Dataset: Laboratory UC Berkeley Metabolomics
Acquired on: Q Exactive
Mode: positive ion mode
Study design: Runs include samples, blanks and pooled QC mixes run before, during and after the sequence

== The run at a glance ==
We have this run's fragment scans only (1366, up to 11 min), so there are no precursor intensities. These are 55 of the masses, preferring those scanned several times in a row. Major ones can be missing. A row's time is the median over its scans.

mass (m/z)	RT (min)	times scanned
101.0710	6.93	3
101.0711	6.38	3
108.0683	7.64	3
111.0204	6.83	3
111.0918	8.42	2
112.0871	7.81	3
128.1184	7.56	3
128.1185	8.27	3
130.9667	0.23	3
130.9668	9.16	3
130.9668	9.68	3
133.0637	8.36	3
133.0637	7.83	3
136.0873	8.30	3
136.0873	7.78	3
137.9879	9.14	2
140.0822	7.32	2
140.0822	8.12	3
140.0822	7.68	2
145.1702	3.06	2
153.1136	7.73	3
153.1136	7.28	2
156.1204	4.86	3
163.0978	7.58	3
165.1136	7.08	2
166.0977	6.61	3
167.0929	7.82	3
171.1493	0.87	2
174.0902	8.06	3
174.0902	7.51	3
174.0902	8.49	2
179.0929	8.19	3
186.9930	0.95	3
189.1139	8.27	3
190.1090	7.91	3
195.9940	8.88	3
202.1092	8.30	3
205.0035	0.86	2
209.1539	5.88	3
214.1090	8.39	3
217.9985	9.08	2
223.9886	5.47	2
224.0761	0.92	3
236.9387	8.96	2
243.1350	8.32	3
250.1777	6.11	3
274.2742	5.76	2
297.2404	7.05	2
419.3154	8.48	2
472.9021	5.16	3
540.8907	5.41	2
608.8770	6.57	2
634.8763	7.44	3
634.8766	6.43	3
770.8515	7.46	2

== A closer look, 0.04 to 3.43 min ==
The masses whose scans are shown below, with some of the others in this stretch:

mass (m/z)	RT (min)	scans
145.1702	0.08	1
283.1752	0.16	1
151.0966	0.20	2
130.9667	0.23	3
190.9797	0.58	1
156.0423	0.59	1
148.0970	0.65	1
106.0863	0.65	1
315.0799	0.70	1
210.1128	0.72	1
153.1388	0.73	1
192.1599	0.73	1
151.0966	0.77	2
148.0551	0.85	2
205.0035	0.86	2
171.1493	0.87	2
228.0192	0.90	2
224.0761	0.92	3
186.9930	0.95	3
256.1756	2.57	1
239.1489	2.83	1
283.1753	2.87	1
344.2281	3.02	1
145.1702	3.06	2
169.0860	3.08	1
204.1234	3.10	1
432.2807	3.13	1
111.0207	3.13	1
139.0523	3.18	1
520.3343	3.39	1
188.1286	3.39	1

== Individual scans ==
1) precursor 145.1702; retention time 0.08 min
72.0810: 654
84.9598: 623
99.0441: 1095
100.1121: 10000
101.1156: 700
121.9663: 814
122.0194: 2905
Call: Likely formula C8H20N2 ([M+H]+, ion C8H21N2+). Class: Organonitrogen compounds.
Fragment ions:
- 100.1121 = C6H14N+ (loss of C2H7N)
- 72.0810 = C4H10N+ (loss of C4H11N)

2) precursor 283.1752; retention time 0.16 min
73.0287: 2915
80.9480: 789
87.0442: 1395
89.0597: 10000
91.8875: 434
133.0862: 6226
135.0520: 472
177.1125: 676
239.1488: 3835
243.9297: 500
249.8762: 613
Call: [M+H]+ of C12H26O7. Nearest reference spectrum Hexaethylene glycol, OCCOCCOCCOCCOCCOCCO; the fit is partial, so an isomer is as likely. (Organic oxygen compounds > Organooxygen compounds).
Fragment ions:
- 239.1488 = C10H23O6+ (loss of C2H4O)
- 177.1125 = C8H17O4+
- 133.0862 = C6H13O3+
- 89.0597 = C4H9O2+
- 87.0442 = C4H7O2+

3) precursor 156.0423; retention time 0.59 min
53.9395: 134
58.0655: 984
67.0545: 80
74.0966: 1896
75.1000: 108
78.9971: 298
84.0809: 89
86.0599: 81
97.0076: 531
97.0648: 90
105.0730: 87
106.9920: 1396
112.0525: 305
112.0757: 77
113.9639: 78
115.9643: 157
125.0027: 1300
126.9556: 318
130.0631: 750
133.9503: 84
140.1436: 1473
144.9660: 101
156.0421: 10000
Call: Best ion formula, uncertain: C5H11KNO2+. This spectrum alone may not be enough to confirm it.

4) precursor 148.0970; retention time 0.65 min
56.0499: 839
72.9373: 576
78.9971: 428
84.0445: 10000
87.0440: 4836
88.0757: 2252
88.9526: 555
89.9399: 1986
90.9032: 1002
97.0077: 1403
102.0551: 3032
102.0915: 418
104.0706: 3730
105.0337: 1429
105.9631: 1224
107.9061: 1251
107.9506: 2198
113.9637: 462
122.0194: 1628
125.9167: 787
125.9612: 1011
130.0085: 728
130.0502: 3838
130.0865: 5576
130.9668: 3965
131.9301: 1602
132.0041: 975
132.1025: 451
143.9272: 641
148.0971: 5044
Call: Composition C6H14NO3+; not identified further.
Fragment ions:
- 148.0971 = C6H14NO3+ (precursor)
- 130.0865 = C6H12NO2+ (loss of H2O)
- 104.0706 = C4H10NO2+ (loss of C2H4O)
- 102.0915 = C5H12NO+ (loss of CH2O2)
- 102.0551 = C4H8NO2+ (loss of C2H6O)
- 88.0757 = C4H10NO+ (loss of C2H4O2)
- 87.0440 = C4H7O2+ (loss of C2H7NO)
- 84.0445 = C4H6NO+
- 56.0499 = C3H6N+ (loss of C3H8O3)

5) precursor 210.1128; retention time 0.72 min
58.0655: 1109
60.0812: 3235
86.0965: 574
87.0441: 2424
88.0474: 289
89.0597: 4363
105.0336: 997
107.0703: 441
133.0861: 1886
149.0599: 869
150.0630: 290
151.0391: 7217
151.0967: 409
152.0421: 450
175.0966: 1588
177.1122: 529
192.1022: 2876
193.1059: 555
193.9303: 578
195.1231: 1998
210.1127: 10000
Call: Best ion formula, uncertain: C11H16NO3+.
Fragment ions:
- 210.1127 = C11H16NO3+ (precursor)
- 192.1022 = C11H14NO2+ (loss of H2O)
- 151.0391 = C8H7O3+ (loss of C3H9N)
- 149.0599 = C9H9O2+ (loss of C2H7NO)
- 107.0703 = C4H11O3+
- 105.0336 = C7H5O+
- 87.0441 = C4H7O2+
- 86.0965 = C5H12N+
- 60.0812 = C3H10N+
- 58.0655 = C3H8N+

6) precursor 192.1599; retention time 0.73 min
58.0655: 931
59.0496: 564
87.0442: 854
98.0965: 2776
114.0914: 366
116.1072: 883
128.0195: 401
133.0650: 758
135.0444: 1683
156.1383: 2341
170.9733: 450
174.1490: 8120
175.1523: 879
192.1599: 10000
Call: Level 3: C9H21NO3 | [M+H]+ | Triisopropanolamine or isomer | CC(O)CN(CC(C)O)CC(C)O.
Fragment ions:
- 192.1599 = C9H22NO3+ (precursor)
- 174.1490 = C9H20NO2+ (loss of H2O)
- 156.1383 = C9H18NO+ (loss of 2 H2O)
- 116.1072 = C6H14NO+ (loss of C3H8O2)
- 114.0914 = C6H12NO+
- 98.0965 = C6H12N+
- 59.0496 = C3H7O+

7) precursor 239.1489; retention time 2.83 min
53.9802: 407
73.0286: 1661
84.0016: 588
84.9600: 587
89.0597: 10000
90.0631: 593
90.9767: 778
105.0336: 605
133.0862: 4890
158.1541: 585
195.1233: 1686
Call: Composition C10H23O6+; not identified further. Class: Organooxygen compounds. Possibly formed in the source.
Fragment ions:
- 195.1233 = C8H19O5+ (loss of C2H4O)
- 133.0862 = C6H13O3+
- 105.0336 = C7H5O+
- 89.0597 = C4H9O2+
- 73.0286 = C3H5O2+

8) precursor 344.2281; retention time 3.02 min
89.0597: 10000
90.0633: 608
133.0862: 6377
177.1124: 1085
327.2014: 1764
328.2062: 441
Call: heptaethylene glycol, OCCOCCOCCOCCOCCOCCOCCO; C14H30O8, [M+NH4]+. No standard was run. Class: Organooxygen compounds.
Fragment ions:
- 327.2014 = C14H31O8+ (loss of NH3)
- 177.1124 = C8H17O4+ (*CCOCCOCCOCCO)
- 133.0862 = C6H13O3+ (*CCOCCOCCO)
- 89.0597 = C4H9O2+ (*CCOCCO)
Possible structures for C14H30O8 [M+NH4]+ (probability):
- heptaethylene glycol, OCCOCCOCCOCCOCCOCCOCCO (0.95)
- not listed (0.05)

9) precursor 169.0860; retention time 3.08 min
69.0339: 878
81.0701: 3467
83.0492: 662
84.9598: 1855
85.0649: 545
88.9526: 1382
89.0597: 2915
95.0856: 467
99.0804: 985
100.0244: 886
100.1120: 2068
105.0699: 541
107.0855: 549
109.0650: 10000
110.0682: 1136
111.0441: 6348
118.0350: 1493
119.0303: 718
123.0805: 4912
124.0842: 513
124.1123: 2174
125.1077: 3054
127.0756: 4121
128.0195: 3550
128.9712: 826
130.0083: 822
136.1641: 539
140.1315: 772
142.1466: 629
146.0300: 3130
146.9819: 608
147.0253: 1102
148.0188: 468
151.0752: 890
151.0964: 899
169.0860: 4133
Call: Composition C9H13O3+; not identified further.
Fragment ions:
- 169.0860 = C9H13O3+ (precursor)
- 151.0752 = C9H11O2+ (loss of H2O)
- 127.0756 = C7H11O2+ (loss of C2H2O)
- 123.0805 = C8H11O+ (loss of CH2O2)
- 111.0441 = C6H7O2+ (loss of C3H6O)
- 109.0650 = C7H9O+ (loss of C2H4O2)
- 107.0855 = C8H11+ (loss of CH2O3)
- 105.0699 = C8H9+ (loss of CH2O2 + H2O)
- 99.0804 = C6H11O+ (loss of C3H2O2)
- 95.0856 = C7H11+ (loss of C2H2O3)
- 89.0597 = C4H9O2+ (loss of C5H4O)
- 85.0649 = C5H9O+ (loss of C4H4O2)
- 83.0492 = C5H7O+ (loss of C4H6O2)
- 81.0701 = C6H9+ (loss of C3H4O3)
- 69.0339 = C4H5O+
Possible structures for C9H12O3 [M+H]+ (probability):
- 2-(3-oxobutyl)cyclopentane-1,3-dione, CC(=O)CCC1C(=O)CCC1=O (0.07)
- Epoxyoxophorone, CC1(C)CC(=O)C2OC2(C)C1=O (0.06)
- CC(=O)CCC1=CC(C)OC1=O (in silico) (0.03)
- not listed (0.84)

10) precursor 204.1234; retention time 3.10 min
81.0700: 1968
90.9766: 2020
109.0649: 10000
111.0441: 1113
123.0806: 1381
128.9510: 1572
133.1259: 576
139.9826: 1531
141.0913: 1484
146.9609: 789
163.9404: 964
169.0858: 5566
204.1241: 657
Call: Likely formula C9H14O4 ([M+NH4]+, ion C9H18NO4+).
Fragment ions:
- 204.1241 = C9H18NO4+ (precursor)
- 169.0858 = C9H13O3+ (loss of H2O + NH3)
- 141.0913 = C8H13O2+ (loss of CH5NO2)
- 123.0806 = C8H11O+
- 111.0441 = C6H7O2+
- 109.0649 = C7H9O+
- 81.0700 = C6H9+
Possible structures for C9H14O4 [M+NH4]+ (probability):
- 1,1-Cyclopentanediacetic acid, O=C(O)CC1(CC(=O)O)CCCC1 (0.35)
- not listed (0.65)

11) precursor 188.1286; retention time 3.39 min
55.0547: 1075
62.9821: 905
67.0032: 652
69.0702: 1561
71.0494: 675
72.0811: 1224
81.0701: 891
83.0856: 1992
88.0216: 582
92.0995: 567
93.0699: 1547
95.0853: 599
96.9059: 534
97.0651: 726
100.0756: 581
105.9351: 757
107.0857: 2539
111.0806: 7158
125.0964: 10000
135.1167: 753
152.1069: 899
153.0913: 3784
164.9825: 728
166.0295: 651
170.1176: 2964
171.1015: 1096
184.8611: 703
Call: Composition C9H18NO3+; not identified further. Class: Lactones.
Fragment ions:
- 171.1015 = C9H15O3+ (loss of NH3)
- 170.1176 = C9H16NO2+ (loss of H2O)
- 153.0913 = C9H13O2+ (loss of H2O + NH3)
- 152.1069 = C9H14NO+ (loss of 2 H2O)
- 125.0964 = C8H13O+ (loss of CH5NO2)
- 111.0806 = C7H11O+ (loss of C2H7NO2)
- 107.0857 = C8H11+
- 97.0651 = C6H9O+ (loss of C3H9NO2)
- 95.0853 = C7H11+ (loss of C2H7NO3)
- 93.0699 = C7H9+
- 83.0856 = C6H11+
- 81.0701 = C6H9+
- 71.0494 = C4H7O+
- 69.0702 = C5H9+
- 55.0547 = C4H7+

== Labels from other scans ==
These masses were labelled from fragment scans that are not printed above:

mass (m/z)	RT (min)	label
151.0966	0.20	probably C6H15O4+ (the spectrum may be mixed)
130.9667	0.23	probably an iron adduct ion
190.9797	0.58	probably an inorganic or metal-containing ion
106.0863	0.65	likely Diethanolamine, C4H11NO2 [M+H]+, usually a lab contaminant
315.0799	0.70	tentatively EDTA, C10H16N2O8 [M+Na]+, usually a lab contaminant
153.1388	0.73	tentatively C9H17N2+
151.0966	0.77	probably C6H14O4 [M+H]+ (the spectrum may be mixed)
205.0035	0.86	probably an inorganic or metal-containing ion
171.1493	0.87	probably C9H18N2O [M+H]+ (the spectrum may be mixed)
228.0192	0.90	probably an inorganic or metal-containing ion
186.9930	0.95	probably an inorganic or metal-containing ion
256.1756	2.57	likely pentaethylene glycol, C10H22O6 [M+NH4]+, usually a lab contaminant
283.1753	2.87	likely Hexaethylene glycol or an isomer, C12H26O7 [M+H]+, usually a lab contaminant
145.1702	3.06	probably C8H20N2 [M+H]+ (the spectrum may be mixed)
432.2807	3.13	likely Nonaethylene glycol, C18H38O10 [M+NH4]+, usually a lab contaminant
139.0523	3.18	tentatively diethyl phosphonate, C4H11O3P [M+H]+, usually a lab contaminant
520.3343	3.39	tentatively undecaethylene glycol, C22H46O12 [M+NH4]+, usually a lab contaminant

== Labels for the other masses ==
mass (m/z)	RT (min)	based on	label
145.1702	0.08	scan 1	probably C8H20N2 [M+H]+
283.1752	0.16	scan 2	tentatively Hexaethylene glycol or an isomer, C12H26O7 [M+H]+, usually a lab contaminant
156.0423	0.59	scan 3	tentatively C5H11KNO2+
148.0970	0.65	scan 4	C6H14NO3+
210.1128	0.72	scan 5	tentatively C11H16NO3+
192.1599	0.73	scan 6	tentatively Triisopropanolamine or an isomer, C9H21NO3 [M+H]+, usually a lab contaminant
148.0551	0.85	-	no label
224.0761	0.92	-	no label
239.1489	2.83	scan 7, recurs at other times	C10H23O6+ (perhaps background, or a peak's tail)
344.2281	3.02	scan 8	heptaethylene glycol, C14H30O8 [M+NH4]+, usually a lab contaminant
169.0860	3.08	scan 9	C9H13O3+
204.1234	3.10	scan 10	probably C9H14O4 [M+NH4]+
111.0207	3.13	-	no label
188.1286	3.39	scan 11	C9H18NO3+